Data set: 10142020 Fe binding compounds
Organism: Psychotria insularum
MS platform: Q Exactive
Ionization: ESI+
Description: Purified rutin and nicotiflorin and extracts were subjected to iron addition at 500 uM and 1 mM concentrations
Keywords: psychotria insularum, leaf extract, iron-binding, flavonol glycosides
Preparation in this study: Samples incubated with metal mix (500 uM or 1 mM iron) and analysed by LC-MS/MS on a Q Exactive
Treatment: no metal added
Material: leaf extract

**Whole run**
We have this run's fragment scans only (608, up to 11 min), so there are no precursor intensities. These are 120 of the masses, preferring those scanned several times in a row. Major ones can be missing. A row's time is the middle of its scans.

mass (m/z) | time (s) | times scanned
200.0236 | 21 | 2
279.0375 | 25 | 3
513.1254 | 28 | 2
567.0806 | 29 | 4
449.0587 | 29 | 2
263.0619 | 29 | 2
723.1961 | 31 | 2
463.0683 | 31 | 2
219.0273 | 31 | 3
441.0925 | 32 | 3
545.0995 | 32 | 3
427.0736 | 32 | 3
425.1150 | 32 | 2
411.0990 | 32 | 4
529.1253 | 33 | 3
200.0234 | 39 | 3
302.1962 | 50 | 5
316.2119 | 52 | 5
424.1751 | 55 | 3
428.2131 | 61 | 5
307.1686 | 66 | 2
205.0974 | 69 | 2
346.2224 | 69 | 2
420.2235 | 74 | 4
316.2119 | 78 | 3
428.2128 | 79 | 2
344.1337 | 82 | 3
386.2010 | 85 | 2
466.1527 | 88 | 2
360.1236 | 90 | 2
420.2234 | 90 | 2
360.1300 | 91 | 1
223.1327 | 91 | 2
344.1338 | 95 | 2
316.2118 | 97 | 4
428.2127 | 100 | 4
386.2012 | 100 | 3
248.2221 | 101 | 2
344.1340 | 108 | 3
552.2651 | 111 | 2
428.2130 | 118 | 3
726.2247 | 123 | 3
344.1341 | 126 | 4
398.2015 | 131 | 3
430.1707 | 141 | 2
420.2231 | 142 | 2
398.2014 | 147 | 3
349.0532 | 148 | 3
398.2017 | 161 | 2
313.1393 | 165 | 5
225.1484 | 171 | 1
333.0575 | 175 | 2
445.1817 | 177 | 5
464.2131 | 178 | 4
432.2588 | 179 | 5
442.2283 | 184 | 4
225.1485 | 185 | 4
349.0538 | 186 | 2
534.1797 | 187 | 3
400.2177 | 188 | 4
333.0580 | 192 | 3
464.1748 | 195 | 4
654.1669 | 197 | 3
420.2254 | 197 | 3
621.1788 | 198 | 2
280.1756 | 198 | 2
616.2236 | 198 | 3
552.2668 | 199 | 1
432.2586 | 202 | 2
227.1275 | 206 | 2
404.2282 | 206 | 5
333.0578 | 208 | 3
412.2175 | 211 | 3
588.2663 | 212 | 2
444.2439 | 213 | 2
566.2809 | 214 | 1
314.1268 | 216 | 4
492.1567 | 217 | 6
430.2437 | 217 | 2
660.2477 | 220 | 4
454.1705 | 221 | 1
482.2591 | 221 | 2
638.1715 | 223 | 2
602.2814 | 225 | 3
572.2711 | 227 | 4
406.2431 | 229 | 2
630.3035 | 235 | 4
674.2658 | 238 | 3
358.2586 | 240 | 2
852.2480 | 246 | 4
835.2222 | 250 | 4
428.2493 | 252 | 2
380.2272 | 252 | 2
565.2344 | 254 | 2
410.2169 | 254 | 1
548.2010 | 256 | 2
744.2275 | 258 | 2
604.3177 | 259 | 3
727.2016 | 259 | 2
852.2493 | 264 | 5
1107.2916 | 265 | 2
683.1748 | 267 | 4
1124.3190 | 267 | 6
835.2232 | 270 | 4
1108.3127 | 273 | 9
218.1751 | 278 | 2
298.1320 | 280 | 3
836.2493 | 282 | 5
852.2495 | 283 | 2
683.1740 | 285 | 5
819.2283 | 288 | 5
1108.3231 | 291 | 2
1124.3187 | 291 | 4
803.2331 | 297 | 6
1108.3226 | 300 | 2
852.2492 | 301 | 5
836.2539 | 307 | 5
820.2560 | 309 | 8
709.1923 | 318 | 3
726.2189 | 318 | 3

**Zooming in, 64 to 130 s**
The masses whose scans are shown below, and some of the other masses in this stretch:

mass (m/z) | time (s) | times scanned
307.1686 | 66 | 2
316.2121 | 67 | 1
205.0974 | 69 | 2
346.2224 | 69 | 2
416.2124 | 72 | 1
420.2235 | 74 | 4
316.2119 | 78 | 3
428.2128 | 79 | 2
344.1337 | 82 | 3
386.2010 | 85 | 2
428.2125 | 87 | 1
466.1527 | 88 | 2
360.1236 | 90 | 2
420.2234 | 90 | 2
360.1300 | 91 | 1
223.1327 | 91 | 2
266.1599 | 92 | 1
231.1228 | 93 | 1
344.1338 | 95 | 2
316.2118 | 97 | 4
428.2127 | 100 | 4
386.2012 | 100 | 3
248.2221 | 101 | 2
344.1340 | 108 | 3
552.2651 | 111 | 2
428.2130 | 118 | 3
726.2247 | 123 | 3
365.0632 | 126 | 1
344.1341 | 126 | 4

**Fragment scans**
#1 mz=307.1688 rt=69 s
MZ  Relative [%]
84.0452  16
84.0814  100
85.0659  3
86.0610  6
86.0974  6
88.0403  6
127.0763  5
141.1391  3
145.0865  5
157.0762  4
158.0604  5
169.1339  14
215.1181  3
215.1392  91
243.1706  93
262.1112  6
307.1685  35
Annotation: Fragments with one fitting formula: 88.0403 C3H6NO2+, 86.0974 C5H12N+, 86.0610 C4H8NO+, 84.0814 C5H10N+, 84.0452 C4H6NO+. Often a marker: 84.0814 (lysine or pipecolate immonium), 84.0452 (glutamate or glutamine fragment); isomers are possible. Candidate ion formulas, none certain: C13H27N2O4S+, score 0.42.

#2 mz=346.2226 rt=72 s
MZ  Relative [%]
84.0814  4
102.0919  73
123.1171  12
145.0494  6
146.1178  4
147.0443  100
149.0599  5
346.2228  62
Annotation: Ion formula probably C17H32NO6+. The call may need more than this one scan.
Peak assignments: 123.1171 C9H15+; 145.0494 C6H9O4+; 147.0443 C9H7O2+; 149.0599 C9H9O2+; 346.2228 C17H32NO6+ precursor

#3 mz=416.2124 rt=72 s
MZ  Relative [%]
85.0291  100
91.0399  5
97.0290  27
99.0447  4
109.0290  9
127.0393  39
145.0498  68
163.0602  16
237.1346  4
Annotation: [M+NH4]+ of C16H30O11; a weak lead is CCCCOC1OC(CO)C(OC2OC(CO)C(O)C(O)C2O)C(O)C1O or something close to it.
Possible structures for C16H30O11 [M+NH4]+ (probability): CCCCOC1OC(CO)C(OC2OC(CO)C(O)C(O)C2O)C(O)C1O (34%); not listed (66%)
Peak assignments: 85.0291 C4H5O2+; 91.0399 C3H7O3+; 97.0290 C5H5O2+; 99.0447 C5H7O2+; 109.0290 C6H5O2+; 127.0393 C6H7O3+; 145.0498 C6H9O4+; 163.0602 C6H11O5+

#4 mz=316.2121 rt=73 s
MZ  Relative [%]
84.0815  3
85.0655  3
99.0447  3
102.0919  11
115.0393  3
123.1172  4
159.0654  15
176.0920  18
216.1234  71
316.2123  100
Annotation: Tentatively COC(=O)CCC(=O)OCCN1C(C)(C)CC(O)CC1(C)C (C16H29NO5, [M+H]+).
Possible structures for C16H29NO5 [M+H]+ (probability): COC(=O)CCC(=O)OCCN1C(C)(C)CC(O)CC1(C)C (66%); C=C(CC(=O)OC)OOCCN1C(C)(C)CC(O)CC1(C)C (6%); COC(=O)CCC(=O)OCCN1C(C)(C)CCC(O)C1(C)C (3%); not listed (25%)
Peak assignments: 84.0815 C5H10N+; 85.0655 C5H9O+; 99.0447 C5H7O2+; 102.0919 C5H12NO+; 115.0393 C5H7O3+; 123.1172 C9H15+ (loss of C7H15NO5); 159.0654 C7H11O4+ (loss of C9H19NO); 176.0920 C7H14NO4+ (loss of C9H16O); 216.1234 C10H18NO4+ (loss of C6H12O); 316.2123 C16H30NO5+ precursor

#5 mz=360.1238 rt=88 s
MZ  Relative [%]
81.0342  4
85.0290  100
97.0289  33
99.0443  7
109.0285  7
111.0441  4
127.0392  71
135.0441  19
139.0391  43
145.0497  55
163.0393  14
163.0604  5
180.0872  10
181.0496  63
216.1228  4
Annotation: Fragments with one fitting formula: 85.0290 C4H5O2+. Candidate ion formulas, none certain: C19H19FNO5+, score 0.35.

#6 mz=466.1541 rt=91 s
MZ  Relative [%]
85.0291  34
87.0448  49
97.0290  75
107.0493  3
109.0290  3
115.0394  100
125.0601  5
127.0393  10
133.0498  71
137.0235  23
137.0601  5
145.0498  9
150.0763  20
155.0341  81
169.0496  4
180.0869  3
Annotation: Composition C18H28NO13+; not identified further.
Peak assignments: 85.0291 C4H5O2+; 87.0448 C4H7O2+; 97.0290 C5H5O2+; 115.0394 C5H7O3+; 125.0601 C7H9O2+; 127.0393 C6H7O3+; 133.0498 C5H9O4+; 137.0235 C7H5O3+; 137.0601 C8H9O2+; 145.0498 C6H9O4+; 150.0763 C5H12NO4+; 155.0341 C7H7O4+

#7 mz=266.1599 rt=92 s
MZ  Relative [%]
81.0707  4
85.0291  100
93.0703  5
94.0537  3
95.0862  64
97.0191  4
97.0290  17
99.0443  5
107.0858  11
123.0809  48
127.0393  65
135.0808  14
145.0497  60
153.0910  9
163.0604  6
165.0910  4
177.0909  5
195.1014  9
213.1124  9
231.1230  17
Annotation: C11H24NO6+; most likely C11H20O6 as [M+NH4]+. No structure assigned.
Peak assignments: 85.0291 C4H5O2+; 93.0703 C7H9+; 95.0862 C7H11+; 97.0290 C5H5O2+; 99.0443 C5H7O2+; 107.0858 C8H11+; 123.0809 C8H11O+; 127.0393 C6H7O3+; 135.0808 C9H11O+; 145.0497 C6H9O4+; 153.0910 C9H13O2+; 163.0604 C6H11O5+ (loss of C5H13NO); 177.0909 C11H13O2+; 195.1014 C11H15O3+; 213.1124 C11H17O4+ (loss of 2 H2O + NH3); 231.1230 C11H19O5+ (loss of H2O + NH3)

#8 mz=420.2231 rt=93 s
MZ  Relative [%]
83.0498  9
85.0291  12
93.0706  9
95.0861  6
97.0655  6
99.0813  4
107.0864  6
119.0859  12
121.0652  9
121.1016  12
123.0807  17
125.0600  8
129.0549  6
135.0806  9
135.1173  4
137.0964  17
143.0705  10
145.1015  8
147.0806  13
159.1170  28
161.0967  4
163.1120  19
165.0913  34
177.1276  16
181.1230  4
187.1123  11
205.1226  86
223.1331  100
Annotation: Level 3: related to the [M+NH4]+ ion of a known compound, CC(=O)CCC1=C(C)C(OC2OC(CO)C(O)C(O)C2O)C(O)CC1(C)C, with +O -H2 (+13.9793 Da). Likely C19H30O9, observed as [M+NH4]+. Treat the relationship as a lead only.
Peak assignments: 83.0498 C5H7O+; 85.0291 C4H5O2+; 93.0706 C7H9+; 95.0861 C7H11+; 97.0655 C6H9O+; 99.0813 C6H11O+; 107.0864 C8H11+; 119.0859 C9H11+; 121.0652 C8H9O+; 121.1016 C9H13+; 123.0807 C8H11O+; 135.0806 C9H11O+; 135.1173 C10H15+; 145.1015 C11H13+; 147.0806 C10H11O+; 161.0967 C11H13O+; 163.1120 C11H15O+; 165.0913 C10H13O2+; 177.1276 C12H17O+; 187.1123 C13H15O+; 205.1226 C13H17O2+; 223.1331 C13H19O3+ (loss of C6H15NO6)

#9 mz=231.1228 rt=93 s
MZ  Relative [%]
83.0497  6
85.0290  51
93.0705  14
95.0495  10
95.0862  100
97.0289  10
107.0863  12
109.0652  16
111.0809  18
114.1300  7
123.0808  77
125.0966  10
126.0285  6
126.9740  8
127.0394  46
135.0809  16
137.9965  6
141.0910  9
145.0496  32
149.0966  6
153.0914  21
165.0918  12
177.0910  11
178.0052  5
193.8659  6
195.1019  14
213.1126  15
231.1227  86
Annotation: Appears at about the same time as scan 7, and the two masses fit one molecule, C11H20O6, as [M+NH4]+ there and [M+H-H2O]+ here. The ion is then C11H19O5+.
Peak assignments: 83.0497 C5H7O+ (loss of C6H12O4); 85.0290 C4H5O2+ (loss of C7H14O3); 93.0705 C7H9+ (loss of C4H10O5); 95.0495 C6H7O+ (loss of C5H12O4); 95.0862 C7H11+ (loss of C4H8O5); 97.0289 C5H5O2+ (loss of C6H14O3); 107.0863 C8H11+ (loss of C3H8O5); 109.0652 C7H9O+ (loss of C4H10O4); 111.0809 C7H11O+ (loss of C4H8O4); 123.0808 C8H11O+ (loss of C3H8O4); 125.0966 C8H13O+ (loss of C3H6O4); 127.0394 C6H7O3+ (loss of C5H12O2); 135.0809 C9H11O+; 141.0910 C8H13O2+ (loss of C3H6O3); 145.0496 C6H9O4+ (loss of C5H10O); 149.0966 C10H13O+; 153.0914 C9H13O2+ (loss of C2H6O3); 165.0918 C10H13O2+; 177.0910 C11H13O2+ (loss of 3 H2O); 195.1019 C11H15O3+ (loss of 2 H2O); 213.1126 C11H17O4+ (loss of H2O); 231.1227 C11H19O5+ precursor

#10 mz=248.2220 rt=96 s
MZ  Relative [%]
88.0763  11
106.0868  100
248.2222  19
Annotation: C13H30NO3+; most likely C13H29NO3 as [M+H]+. No structure assigned.
Peak assignments: 88.0763 C4H10NO+ (loss of C9H20O2); 106.0868 C4H12NO2+ (loss of C9H18O); 248.2222 C13H30NO3+ precursor

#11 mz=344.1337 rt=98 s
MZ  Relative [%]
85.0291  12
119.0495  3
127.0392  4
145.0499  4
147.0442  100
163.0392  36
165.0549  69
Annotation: [M+NH4]+ of C15H18O8; a weak lead is Coumaroyl Hexoside, O=C(C=Cc1ccc(O)cc1)OC1OC(CO)C(O)C(O)C1O or something close to it.
Peak assignments: 85.0291 C4H5O2+; 147.0442 C9H7O2+ (loss of C6H15NO6); 163.0392 C9H7O3+ (loss of C6H15NO5); 165.0549 C9H9O3+ (loss of C6H13NO5)

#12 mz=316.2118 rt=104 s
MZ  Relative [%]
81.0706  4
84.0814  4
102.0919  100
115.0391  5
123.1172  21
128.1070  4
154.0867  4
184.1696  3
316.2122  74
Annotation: C16H30NO5+; most likely C16H29NO5 as [M+H]+. No structure assigned.
Possible structures for C16H29NO5 [M+H]+ (probability): COC(=O)CCC(=O)OCCN1C(C)(C)CC(O)CC1(C)C (11%); CC1(C)CC(OC(=O)CCCC(=O)O)CC(C)(C)N1CCO (in silico) (3%); COC(=O)CCC(=O)OC1CC(C)(C)N(CCO)C(C)(C)C1 (in silico) (3%); not listed (83%)
Peak assignments: 81.0706 C6H9+; 102.0919 C5H12NO+; 115.0391 C5H7O3+; 123.1172 C9H15+ (loss of C7H15NO5); 316.2122 C16H30NO5+ precursor

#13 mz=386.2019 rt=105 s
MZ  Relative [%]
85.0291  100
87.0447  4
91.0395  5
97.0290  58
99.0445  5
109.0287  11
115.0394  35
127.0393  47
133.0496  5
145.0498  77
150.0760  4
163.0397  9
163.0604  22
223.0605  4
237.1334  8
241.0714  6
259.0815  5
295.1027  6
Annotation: C15H32NO10+; most likely C15H28O10 as [M+NH4]+. No structure assigned.
Possible structures for C15H28O10 [M+NH4]+ (probability): CCCCOC1OC(COC2OCC(O)C(O)C2O)C(O)C(O)C1O (in silico) (7%); CCC(C)OC1OC(COC2OCC(O)C(O)C2O)C(O)C(O)C1O (in silico) (5%); CC(C)COC1OC(COC2OCC(O)C(O)C2O)C(O)C(O)C1O (in silico) (4%); not listed (84%)
Peak assignments: 85.0291 C4H5O2+; 91.0395 C3H7O3+; 97.0290 C5H5O2+; 99.0445 C5H7O2+; 109.0287 C6H5O2+; 115.0394 C5H7O3+; 127.0393 C6H7O3+; 133.0496 C5H9O4+; 145.0498 C6H9O4+; 163.0397 C9H7O3+; 163.0604 C6H11O5+; 237.1334 C10H21O6+ (loss of C5H11NO4)

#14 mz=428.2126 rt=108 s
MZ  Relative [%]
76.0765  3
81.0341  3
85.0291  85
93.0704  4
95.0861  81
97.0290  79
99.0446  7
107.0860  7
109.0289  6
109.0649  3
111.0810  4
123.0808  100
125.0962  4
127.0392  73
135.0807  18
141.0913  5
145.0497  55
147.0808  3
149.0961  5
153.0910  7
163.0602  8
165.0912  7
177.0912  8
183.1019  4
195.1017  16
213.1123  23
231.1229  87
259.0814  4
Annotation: C17H34NO11+; most likely C17H30O11 as [M+NH4]+. No structure assigned.
Peak assignments: 85.0291 C4H5O2+; 95.0861 C7H11+; 97.0290 C5H5O2+; 99.0446 C5H7O2+; 107.0860 C8H11+; 109.0289 C6H5O2+; 111.0810 C7H11O+; 123.0808 C8H11O+; 125.0962 C8H13O+; 127.0392 C6H7O3+; 135.0807 C9H11O+; 141.0913 C8H13O2+; 145.0497 C6H9O4+; 149.0961 C10H13O+; 153.0910 C9H13O2+; 163.0602 C6H11O5+; 165.0912 C10H13O2+; 177.0912 C11H13O2+; 195.1017 C11H15O3+; 213.1123 C11H17O4+; 231.1229 C11H19O5+ (loss of C6H15NO6)

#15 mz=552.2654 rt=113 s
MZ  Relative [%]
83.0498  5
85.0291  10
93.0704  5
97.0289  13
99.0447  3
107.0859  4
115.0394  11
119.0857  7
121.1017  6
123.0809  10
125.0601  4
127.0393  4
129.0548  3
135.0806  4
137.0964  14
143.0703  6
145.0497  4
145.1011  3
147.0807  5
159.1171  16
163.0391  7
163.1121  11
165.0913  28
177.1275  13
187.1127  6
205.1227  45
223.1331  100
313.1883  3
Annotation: C24H42NO13+; most likely C24H38O13 as [M+NH4]+. No structure assigned.
Peak assignments: 83.0498 C5H7O+; 85.0291 C4H5O2+; 93.0704 C7H9+; 97.0289 C5H5O2+; 107.0859 C8H11+; 115.0394 C5H7O3+; 119.0857 C9H11+; 121.1017 C9H13+; 123.0809 C8H11O+; 127.0393 C6H7O3+; 135.0806 C9H11O+; 137.0964 C9H13O+; 143.0703 C7H11O3+; 145.0497 C6H9O4+; 147.0807 C10H11O+; 159.1171 C12H15+; 163.0391 C9H7O3+; 163.1121 C11H15O+; 165.0913 C10H13O2+; 177.1275 C12H17O+; 187.1127 C13H15O+; 205.1227 C13H17O2+; 223.1331 C13H19O3+

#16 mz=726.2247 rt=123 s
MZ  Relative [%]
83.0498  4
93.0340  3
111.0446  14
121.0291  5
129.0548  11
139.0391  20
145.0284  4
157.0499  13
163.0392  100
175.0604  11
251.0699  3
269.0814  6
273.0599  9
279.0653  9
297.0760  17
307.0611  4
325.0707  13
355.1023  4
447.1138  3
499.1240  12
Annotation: C32H40NO18+; most likely C32H36O18 as [M+NH4]+. No structure assigned.
Possible structures for C32H36O18 [M+NH4]+ (probability): O=C(OC1CC(O)(C(=O)O)CC(O)C1O)C1C(C(=O)OC2CC(O)(C(=O)O)CC(O)C2O)C(c2ccc(O)c(O)c2)C1c1ccc(O)c(O)c1 (17%); not listed (83%)
Peak assignments: 83.0498 C5H7O+; 111.0446 C6H7O2+; 121.0291 C7H5O2+; 129.0548 C6H9O3+; 139.0391 C7H7O3+; 145.0284 C9H5O2+; 157.0499 C7H9O4+; 163.0392 C9H7O3+; 175.0604 C7H11O5+; 269.0814 C16H13O4+; 273.0599 C11H13O8+; 279.0653 C17H11O4+; 297.0760 C17H13O5+; 325.0707 C18H13O6+; 499.1240 C25H23O11+

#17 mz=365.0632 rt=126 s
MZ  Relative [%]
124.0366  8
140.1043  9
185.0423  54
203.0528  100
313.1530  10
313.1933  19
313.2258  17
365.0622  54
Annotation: Composition C15H18KO8+; not identified further. This ion alone may not settle the call.

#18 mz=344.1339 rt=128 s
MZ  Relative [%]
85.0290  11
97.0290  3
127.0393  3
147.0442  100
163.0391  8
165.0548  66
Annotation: C15H22NO8+; most likely C15H18O8 as [M+NH4]+. No structure assigned.
Peak assignments: 85.0290 C4H5O2+; 147.0442 C9H7O2+ (loss of C6H15NO6); 163.0391 C9H7O3+ (loss of C6H15NO5); 165.0548 C9H9O3+ (loss of C6H13NO5)

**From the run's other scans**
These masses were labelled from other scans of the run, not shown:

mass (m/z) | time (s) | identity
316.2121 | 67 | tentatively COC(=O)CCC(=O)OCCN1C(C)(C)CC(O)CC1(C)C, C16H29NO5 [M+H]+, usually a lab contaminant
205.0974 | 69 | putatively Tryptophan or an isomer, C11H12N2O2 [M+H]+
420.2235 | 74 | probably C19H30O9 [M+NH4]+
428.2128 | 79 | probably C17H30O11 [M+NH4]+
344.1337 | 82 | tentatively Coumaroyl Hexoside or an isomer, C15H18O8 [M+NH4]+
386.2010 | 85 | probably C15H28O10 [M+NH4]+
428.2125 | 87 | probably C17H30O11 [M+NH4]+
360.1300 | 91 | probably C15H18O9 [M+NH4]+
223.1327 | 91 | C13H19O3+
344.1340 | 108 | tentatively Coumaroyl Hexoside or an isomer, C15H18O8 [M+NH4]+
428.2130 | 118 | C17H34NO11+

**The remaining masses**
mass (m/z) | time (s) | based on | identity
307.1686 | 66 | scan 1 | no label
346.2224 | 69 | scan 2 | tentatively C17H32NO6+
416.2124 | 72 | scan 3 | tentatively CCCCOC1OC(CO)C(OC2OC(CO)C(O)C(O)C2O)C(O)C1O or an isomer, C16H30O11 [M+NH4]+
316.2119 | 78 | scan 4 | tentatively COC(=O)CCC(=O)OCCN1C(C)(C)CC(O)CC1(C)C, C16H29NO5 [M+H]+, usually a lab contaminant
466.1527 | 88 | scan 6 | C18H28NO13+
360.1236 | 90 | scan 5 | no label
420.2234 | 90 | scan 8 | probably C19H30O9 [M+NH4]+
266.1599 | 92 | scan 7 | probably C11H20O6 [M+NH4]+
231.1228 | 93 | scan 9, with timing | probably [M+H-H2O]+ of the molecule that gives 266.1599 (C11H20O6)
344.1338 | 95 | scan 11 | tentatively Coumaroyl Hexoside or an isomer, C15H18O8 [M+NH4]+
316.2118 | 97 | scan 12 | probably C16H29NO5 [M+H]+
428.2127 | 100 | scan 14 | probably C17H30O11 [M+NH4]+
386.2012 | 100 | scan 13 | probably C15H28O10 [M+NH4]+
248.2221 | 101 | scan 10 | probably C13H29NO3 [M+H]+
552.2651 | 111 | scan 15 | probably C24H38O13 [M+NH4]+
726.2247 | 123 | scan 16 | probably C32H36O18 [M+NH4]+
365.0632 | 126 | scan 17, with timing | probably [M+K]+ of the molecule that gives 344.1341 (C15H18O8)
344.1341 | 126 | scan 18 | probably C15H18O8 [M+NH4]+

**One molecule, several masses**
- At 92 s, 2 masses probably come from one molecule, C11H20O6: 266.1599 [M+NH4]+ and 231.1228 [M+H-H2O]+.
- At 126 s, 2 masses probably come from one molecule, C15H18O8: 344.1341 [M+NH4]+ and 365.0632 [M+K]+.